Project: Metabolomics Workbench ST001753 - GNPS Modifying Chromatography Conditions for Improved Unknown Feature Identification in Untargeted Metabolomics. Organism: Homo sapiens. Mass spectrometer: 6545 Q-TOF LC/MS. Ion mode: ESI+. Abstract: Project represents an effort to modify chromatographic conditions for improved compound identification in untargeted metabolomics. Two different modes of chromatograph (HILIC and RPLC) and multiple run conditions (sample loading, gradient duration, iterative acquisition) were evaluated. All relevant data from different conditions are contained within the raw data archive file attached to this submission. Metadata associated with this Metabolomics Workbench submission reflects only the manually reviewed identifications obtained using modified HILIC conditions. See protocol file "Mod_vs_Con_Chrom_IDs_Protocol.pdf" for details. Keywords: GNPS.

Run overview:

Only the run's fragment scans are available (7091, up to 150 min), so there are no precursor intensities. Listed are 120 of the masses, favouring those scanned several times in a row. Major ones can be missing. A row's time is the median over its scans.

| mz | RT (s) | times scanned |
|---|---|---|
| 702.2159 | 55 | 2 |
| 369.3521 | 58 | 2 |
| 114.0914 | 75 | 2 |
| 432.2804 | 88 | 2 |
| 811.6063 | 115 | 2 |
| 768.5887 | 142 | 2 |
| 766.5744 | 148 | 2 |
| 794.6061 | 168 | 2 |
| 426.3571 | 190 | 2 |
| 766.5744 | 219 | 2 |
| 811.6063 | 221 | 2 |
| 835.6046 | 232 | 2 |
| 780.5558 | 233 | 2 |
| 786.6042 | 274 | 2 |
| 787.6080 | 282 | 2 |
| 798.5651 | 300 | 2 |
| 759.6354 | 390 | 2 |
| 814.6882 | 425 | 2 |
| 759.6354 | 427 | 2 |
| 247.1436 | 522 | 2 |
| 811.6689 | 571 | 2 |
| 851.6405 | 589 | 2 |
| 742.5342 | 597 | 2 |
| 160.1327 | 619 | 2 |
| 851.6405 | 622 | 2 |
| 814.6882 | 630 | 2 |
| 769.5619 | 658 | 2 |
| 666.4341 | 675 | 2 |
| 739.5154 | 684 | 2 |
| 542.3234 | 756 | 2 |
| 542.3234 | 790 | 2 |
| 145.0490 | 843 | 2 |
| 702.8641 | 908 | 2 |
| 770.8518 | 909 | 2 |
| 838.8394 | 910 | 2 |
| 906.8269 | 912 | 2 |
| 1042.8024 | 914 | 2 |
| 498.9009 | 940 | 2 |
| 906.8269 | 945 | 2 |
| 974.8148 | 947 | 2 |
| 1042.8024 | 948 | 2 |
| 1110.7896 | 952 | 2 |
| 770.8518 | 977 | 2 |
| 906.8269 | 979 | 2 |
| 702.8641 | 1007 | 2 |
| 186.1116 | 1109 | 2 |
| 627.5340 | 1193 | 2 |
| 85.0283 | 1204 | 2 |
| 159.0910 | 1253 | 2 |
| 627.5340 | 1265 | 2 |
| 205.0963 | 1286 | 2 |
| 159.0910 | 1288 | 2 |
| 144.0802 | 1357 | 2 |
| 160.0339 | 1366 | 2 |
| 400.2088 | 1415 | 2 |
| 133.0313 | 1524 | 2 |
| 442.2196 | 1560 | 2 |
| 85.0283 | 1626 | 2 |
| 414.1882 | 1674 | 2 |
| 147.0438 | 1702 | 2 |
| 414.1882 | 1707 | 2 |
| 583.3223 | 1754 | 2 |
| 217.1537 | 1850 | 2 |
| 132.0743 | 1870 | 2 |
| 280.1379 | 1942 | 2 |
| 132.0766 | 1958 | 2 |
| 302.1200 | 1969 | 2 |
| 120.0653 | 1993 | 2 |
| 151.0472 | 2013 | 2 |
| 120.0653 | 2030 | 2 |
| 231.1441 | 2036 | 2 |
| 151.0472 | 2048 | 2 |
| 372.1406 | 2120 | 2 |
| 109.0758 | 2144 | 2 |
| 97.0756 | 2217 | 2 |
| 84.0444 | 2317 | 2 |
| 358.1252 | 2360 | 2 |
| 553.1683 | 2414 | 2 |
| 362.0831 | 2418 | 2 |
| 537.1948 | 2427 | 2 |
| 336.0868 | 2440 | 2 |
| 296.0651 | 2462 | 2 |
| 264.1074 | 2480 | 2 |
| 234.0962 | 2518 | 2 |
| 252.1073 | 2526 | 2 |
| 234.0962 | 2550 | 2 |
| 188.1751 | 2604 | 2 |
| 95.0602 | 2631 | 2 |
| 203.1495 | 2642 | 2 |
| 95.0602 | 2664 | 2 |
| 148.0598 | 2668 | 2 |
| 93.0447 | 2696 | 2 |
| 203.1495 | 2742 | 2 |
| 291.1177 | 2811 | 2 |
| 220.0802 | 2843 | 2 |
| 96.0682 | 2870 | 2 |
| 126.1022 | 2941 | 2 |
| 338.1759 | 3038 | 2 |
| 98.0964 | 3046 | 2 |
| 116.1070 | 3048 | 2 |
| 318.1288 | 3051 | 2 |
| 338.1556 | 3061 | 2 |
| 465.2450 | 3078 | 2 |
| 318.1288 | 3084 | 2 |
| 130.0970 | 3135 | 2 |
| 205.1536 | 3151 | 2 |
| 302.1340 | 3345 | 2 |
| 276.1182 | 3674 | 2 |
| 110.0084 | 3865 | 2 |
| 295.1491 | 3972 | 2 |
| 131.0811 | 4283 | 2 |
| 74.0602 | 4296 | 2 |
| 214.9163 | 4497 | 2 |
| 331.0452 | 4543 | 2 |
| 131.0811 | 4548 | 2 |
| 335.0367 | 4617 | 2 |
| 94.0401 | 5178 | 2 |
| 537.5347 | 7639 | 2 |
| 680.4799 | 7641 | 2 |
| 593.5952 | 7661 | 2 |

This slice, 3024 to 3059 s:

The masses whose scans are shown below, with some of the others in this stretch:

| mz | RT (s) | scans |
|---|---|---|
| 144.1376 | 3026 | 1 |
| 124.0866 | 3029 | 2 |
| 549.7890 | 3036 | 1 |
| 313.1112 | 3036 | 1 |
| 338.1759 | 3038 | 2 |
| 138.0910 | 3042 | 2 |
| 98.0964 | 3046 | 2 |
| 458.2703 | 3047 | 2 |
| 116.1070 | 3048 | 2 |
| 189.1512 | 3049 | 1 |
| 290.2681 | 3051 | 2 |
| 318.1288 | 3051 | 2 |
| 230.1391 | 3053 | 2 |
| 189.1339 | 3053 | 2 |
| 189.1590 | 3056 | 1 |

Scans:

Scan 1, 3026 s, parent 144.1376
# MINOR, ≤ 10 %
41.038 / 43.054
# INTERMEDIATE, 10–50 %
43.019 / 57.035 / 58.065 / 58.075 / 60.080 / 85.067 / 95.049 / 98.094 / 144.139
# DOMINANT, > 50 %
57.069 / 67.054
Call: Ion formula probably C8H18NO+. The call may need more than this one scan.
Peaks:
- 144.139 precursor
- 67.054 C5H7+
- 60.080 C3H10N+
- 58.065 C3H8N+
- 57.069 C4H9+
- 43.054 C3H7+

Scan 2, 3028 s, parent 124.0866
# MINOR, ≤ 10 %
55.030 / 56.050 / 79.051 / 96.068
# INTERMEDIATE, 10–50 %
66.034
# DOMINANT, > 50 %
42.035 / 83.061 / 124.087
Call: Composition C6H10N3+; not identified further.
Peaks:
- 124.087 precursor
- 83.061 C4H7N2+
- 66.034 C4H4N+
- 42.035 C2H4N+

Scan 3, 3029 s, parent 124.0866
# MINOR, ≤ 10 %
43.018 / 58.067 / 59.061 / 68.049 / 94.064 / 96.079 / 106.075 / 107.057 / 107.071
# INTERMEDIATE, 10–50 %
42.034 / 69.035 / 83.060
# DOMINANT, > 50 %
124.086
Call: Composition C6H10N3+; not identified further.
Peaks:
- 124.086 precursor
- 83.060 C4H7N2+
- 68.049 C4H6N+
- 59.061 C2H7N2+
- 42.034 C2H4N+

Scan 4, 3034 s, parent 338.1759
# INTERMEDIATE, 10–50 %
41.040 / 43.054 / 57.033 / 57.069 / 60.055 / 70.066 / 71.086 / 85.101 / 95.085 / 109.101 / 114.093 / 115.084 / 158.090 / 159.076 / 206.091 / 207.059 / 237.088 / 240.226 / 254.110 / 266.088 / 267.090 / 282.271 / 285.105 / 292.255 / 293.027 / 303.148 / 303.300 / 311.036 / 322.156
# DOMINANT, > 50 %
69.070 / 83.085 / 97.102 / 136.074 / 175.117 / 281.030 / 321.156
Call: By mass alone: 109.101 C8H13+, 97.102 C7H13+, 95.085 C7H11+, 85.101 C6H13+, 83.085 C6H11+, 71.086 C5H11+, 70.066 C4H8N+, 69.070 C5H9+, 57.069 C4H9+, 57.033 C3H5O+, 43.054 C3H7+, 41.040 C3H5+. No confident formula. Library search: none.

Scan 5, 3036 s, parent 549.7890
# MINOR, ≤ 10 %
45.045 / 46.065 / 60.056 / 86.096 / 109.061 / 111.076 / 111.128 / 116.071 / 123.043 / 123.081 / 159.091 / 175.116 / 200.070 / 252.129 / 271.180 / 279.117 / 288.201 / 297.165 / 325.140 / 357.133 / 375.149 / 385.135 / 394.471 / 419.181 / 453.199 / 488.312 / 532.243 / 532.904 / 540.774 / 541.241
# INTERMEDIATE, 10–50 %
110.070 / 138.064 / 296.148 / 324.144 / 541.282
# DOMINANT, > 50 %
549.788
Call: By mass alone: 123.081 C8H11O+, 116.071 C5H10NO2+, 86.096 C5H12N+, 46.065 C2H8N+. No confident formula. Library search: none.

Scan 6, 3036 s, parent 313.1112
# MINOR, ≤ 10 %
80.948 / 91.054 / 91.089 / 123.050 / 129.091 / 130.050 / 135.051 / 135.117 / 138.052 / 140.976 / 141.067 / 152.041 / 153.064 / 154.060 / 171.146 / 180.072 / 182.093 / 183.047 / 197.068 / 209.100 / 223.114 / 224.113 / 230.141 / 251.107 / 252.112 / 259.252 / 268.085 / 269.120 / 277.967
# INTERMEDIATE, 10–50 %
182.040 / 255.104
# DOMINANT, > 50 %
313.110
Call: Ion formula probably C10H18N4NaO6+.
Peaks:
- 313.110 precursor
- 269.120 C9H18N4NaO4+
- 224.113 C8H18NO6+
- 197.068 C7H9N4O3+
- 182.093 C8H12N3O2+
- 182.040 C3H8N3O6+
- 153.064 C5H10N2NaO2+
- 130.050 C5H8NO3+
- 129.091 C7H13O2+
- 91.054 C7H7+
Candidates for C10H18N4O6 [M+Na]+, with the chance of each:
- 0.33 NC(=O)CN(CCN(CC(N)=O)CC(=O)O)CC(=O)O
- 0.67 none of these

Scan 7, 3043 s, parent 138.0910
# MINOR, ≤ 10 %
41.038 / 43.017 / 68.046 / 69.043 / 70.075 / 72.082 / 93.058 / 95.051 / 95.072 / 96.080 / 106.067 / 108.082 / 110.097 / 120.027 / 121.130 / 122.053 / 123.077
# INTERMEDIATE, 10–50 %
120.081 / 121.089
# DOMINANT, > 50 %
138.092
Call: Ion C8H12NO+, likely [M+H]+ of C8H11NO; structure open.
Peaks:
- 138.092 precursor
- 121.089 C8H11N+•
- 120.081 C8H10N+
- 110.097 C7H12N+
- 96.080 C6H10N+
- 72.082 C4H10N+
- 43.017 C2H3O+
- 41.038 C3H5+
Candidates, with the chance of each:
- 0.13 1-hydroxy-2,3,6-trimethylpyridin-1-ium, Cc1ccc(C)[n+](O)c1C as [M]+
- 0.08 1-hydroxy-3,4,5-trimethylpyridin-1-ium, Cc1c[n+](O)cc(C)c1C as [M]+
- 0.05 1-hydroxy-2,3,4-trimethylpyridin-1-ium, Cc1cc[n+](O)c(C)c1C as [M]+
- 0.04 2,4,5-trimethyl-1-oxidopyridin-1-ium, Cc1cc(C)[n+]([O-])cc1C as [M+H]+
- 0.03 2,4,6-Trimethylpyridine 1-oxide, Cc1cc(C)[n+]([O-])c(C)c1 as [M+H]+
- 0.67 none of these

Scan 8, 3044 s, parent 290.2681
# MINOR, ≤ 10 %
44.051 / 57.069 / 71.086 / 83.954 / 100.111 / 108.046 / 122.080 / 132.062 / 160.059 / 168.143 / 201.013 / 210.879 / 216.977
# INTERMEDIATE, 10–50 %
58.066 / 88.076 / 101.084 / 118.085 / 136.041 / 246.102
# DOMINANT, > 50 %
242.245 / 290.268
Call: Composition C16H36NO3+; not identified further. A better scan would help confirm this.

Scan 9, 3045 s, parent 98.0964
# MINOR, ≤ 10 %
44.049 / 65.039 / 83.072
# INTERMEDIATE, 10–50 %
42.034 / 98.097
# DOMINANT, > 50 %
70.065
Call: Composition C6H12N+; not identified further.
Peaks:
- 98.097 precursor
- 70.065 C4H8N+
- 42.034 C2H4N+
Candidates, with the chance of each:
- 0.10 1-methylpiperidin-3-ol, CN1CCCC(O)C1 as [M+H-H2O]+
- 0.05 1-methyl-1-azoniabicyclo[3.1.0]hexane, C[N+]12CCCC1C2 as [M]+
- 0.03 1-ethyl-3,4-dihydro-2H-pyrrol-1-ium, CC[N+]1=CCCC1 as [M]+
- 0.82 none of these

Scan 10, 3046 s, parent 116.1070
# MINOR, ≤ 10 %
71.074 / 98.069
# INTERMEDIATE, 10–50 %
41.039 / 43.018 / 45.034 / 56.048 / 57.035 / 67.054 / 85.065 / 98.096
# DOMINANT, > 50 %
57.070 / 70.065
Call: Composition C6H14NO+; not identified further.
Peaks:
- 98.096 C6H12N+
- 85.065 C5H9O+
- 70.065 C4H8N+
- 67.054 C5H7+
- 57.070 C4H9+
- 56.048 C3H6N+
- 45.034 C2H5O+
- 43.018 C2H3O+
- 41.039 C3H5+

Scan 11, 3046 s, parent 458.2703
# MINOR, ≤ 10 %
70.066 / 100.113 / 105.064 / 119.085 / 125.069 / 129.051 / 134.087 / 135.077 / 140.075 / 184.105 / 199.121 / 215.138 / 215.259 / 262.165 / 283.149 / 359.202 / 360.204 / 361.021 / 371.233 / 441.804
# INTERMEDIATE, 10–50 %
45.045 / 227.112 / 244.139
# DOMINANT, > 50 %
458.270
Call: Ion C19H36N7O6+, likely [M+H]+ of C19H35N7O6; structure open.
Peaks:
- 458.270 precursor
- 359.202 C14H27N6O5+
- 283.149 C11H19N6O3+
- 244.139 C9H18N5O3+
- 215.138 C10H19N2O3+
- 135.077 C4H11N2O3+
- 119.085 C9H11+
- 70.066 C4H8N+
Candidates for C19H35N7O6 [M+H]+, with the chance of each:
- 0.16 CC(C)C(NC(=O)C1CCCN1C(=O)C(CCCNC(=N)N)NC(=O)C(N)CO)C(=O)O (in silico)
- 0.84 none of these

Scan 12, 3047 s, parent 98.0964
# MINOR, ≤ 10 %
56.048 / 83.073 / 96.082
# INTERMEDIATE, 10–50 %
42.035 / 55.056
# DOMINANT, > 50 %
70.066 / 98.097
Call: Composition C6H12N+; not identified further.
Peaks:
- 98.097 precursor
- 70.066 C4H8N+
- 56.048 C3H6N+
- 42.035 C2H4N+
Candidates, with the chance of each:
- 0.10 1-methylpiperidin-3-ol, CN1CCCC(O)C1 as [M+H-H2O]+
- 0.05 1-methyl-1-azoniabicyclo[3.1.0]hexane, C[N+]12CCCC1C2 as [M]+
- 0.03 1-ethyl-3,4-dihydro-2H-pyrrol-1-ium, CC[N+]1=CCCC1 as [M]+
- 0.82 none of these

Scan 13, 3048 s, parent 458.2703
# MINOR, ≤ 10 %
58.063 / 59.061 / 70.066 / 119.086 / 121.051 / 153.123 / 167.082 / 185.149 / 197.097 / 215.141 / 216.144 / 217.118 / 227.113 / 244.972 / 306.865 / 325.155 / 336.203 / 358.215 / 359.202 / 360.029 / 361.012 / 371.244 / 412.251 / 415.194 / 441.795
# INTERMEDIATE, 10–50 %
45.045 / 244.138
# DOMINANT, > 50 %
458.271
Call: Ion C19H36N7O6+, likely [M+H]+ of C19H35N7O6; structure open.
Peaks:
- 458.271 precursor
- 359.202 C14H27N6O5+
- 227.113 C9H15N4O3+
- 215.141 C13H17N3+•
- 197.097 C14H13O+
- 167.082 C8H11N2O2+
- 121.051 C5H5N4+
- 119.086 C9H11+
- 59.061 C2H7N2+
Candidates for C19H35N7O6 [M+H]+, with the chance of each:
- 0.16 CC(C)C(NC(=O)C1CCCN1C(=O)C(CCCNC(=N)N)NC(=O)C(N)CO)C(=O)O (in silico)
- 0.84 none of these

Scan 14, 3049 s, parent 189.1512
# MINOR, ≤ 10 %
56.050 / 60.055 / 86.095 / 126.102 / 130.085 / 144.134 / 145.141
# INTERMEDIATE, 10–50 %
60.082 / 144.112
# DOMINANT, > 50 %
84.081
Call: No confident formula. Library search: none.

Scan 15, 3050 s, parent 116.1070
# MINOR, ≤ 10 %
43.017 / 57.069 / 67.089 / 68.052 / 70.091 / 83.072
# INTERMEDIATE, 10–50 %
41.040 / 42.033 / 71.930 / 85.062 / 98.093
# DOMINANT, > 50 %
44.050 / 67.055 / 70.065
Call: Composition C6H14NO+; not identified further.
Peaks:
- 70.065 C4H8N+
- 67.055 C5H7+
- 57.069 C4H9+
- 44.050 C2H6N+
- 42.033 C2H4N+
- 41.040 C3H5+

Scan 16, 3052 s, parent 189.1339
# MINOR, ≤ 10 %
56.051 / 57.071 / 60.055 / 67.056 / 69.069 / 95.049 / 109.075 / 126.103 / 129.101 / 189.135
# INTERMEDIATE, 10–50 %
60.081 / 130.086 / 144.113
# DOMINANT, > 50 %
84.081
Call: C7H16N4O2, seen as [M+H]+. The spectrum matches Homoarginine, NC(N)=NCCCCC(N)C(=O)O (MSI level 2).
Peaks:
- 189.135 precursor
- 144.113 C6H14N3O+
- 130.086 C6H12NO2+
- 126.103 C6H12N3+
- 84.081 C5H10N+
- 69.069 C5H9+
- 56.051 C3H6N+

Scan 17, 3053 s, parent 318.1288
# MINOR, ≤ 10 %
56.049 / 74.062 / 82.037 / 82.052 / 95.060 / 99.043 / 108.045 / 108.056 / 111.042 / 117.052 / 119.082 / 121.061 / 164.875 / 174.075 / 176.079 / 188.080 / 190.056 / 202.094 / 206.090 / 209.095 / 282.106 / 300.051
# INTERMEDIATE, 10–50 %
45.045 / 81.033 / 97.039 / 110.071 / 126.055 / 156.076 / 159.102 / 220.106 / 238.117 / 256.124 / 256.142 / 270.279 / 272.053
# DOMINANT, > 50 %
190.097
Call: Ion formula probably C12H20N3O7+. The call may need more than this one scan.
Peaks:
- 282.106 C12H16N3O5+
- 238.117 C11H16N3O3+
- 190.097 C10H12N3O+
- 159.102 C8H15O3+
- 156.076 C6H10N3O2+
- 126.055 C6H8NO2+
- 121.061 C3H9N2O3+
- 119.082 C4H11N2O2+
- 110.071 C5H8N3+
- 108.056 C5H6N3+
- 108.045 C6H6NO+
- 97.039 C4H5N2O+
- 95.060 C5H7N2+
- 81.033 C5H5O+
- 56.049 C3H6N+
Candidates for C12H19N3O7 [M+H]+, with the chance of each:
- 0.12 N-(1-Deoxy-1-fructosyl)histidine, O=C(O)C(Cc1c[nH]cn1)NCC1(O)OC(CO)C(O)C1O
- 0.11 <small>D</small>-Fructose-<small>L</small>-histidine, O=C(O)C(Cc1cnc[nH]1)NCC(=O)C(O)C(O)C(O)CO
- 0.77 none of these

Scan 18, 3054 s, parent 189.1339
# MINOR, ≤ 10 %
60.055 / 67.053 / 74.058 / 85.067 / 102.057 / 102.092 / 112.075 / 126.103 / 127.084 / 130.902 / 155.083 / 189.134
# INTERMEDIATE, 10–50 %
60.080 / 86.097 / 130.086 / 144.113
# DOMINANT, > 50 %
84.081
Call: [M+H]+, C7H16N4O2, NC(N)=NCCCCC(N)C(=O)O, Homoarginine [level 2].
Peaks:
- 189.134 precursor
- 144.113 C6H14N3O+
- 130.086 C6H12NO2+
- 126.103 C6H12N3+
- 112.075 C6H10NO+
- 102.092 C5H12NO+
- 86.097 C5H12N+
- 84.081 C5H10N+
- 67.053 C5H7+

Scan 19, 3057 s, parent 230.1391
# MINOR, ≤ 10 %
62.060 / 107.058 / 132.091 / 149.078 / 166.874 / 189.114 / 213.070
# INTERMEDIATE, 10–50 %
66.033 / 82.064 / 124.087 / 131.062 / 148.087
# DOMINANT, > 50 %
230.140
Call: Composition C12H16N5+; not identified further.
Peaks:
- 230.140 precursor
- 189.114 C10H13N4+
- 148.087 C8H10N3+
- 124.087 C6H10N3+
- 82.064 C5H8N+
- 66.033 C4H4N+

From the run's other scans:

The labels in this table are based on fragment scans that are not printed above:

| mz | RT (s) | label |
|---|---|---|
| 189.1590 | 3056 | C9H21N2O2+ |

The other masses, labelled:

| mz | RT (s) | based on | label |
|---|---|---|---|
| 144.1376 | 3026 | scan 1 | tentatively C8H18NO+ |
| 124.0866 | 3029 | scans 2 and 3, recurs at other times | C6H10N3+ (perhaps background, or a peak's tail) |
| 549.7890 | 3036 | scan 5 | not assigned |
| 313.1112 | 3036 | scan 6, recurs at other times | tentatively C10H18N4NaO6+ (perhaps background, or a peak's tail) |
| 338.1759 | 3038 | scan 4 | not assigned |
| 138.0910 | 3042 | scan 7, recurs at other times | probably C8H11NO [M+H]+ (perhaps background, or a peak's tail) |
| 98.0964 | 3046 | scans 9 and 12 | C6H12N+ |
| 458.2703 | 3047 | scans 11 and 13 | probably C19H35N7O6 [M+H]+ |
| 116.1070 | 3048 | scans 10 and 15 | C6H14NO+ |
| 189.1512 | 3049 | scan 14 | not assigned |
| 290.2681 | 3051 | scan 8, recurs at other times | probably C16H36NO3+ (perhaps background, or a peak's tail) |
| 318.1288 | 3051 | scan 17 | tentatively C12H20N3O7+ |
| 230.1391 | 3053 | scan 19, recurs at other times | C12H16N5+ (perhaps background, or a peak's tail) |
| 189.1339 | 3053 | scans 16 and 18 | putatively Homoarginine, C7H16N4O2 [M+H]+ |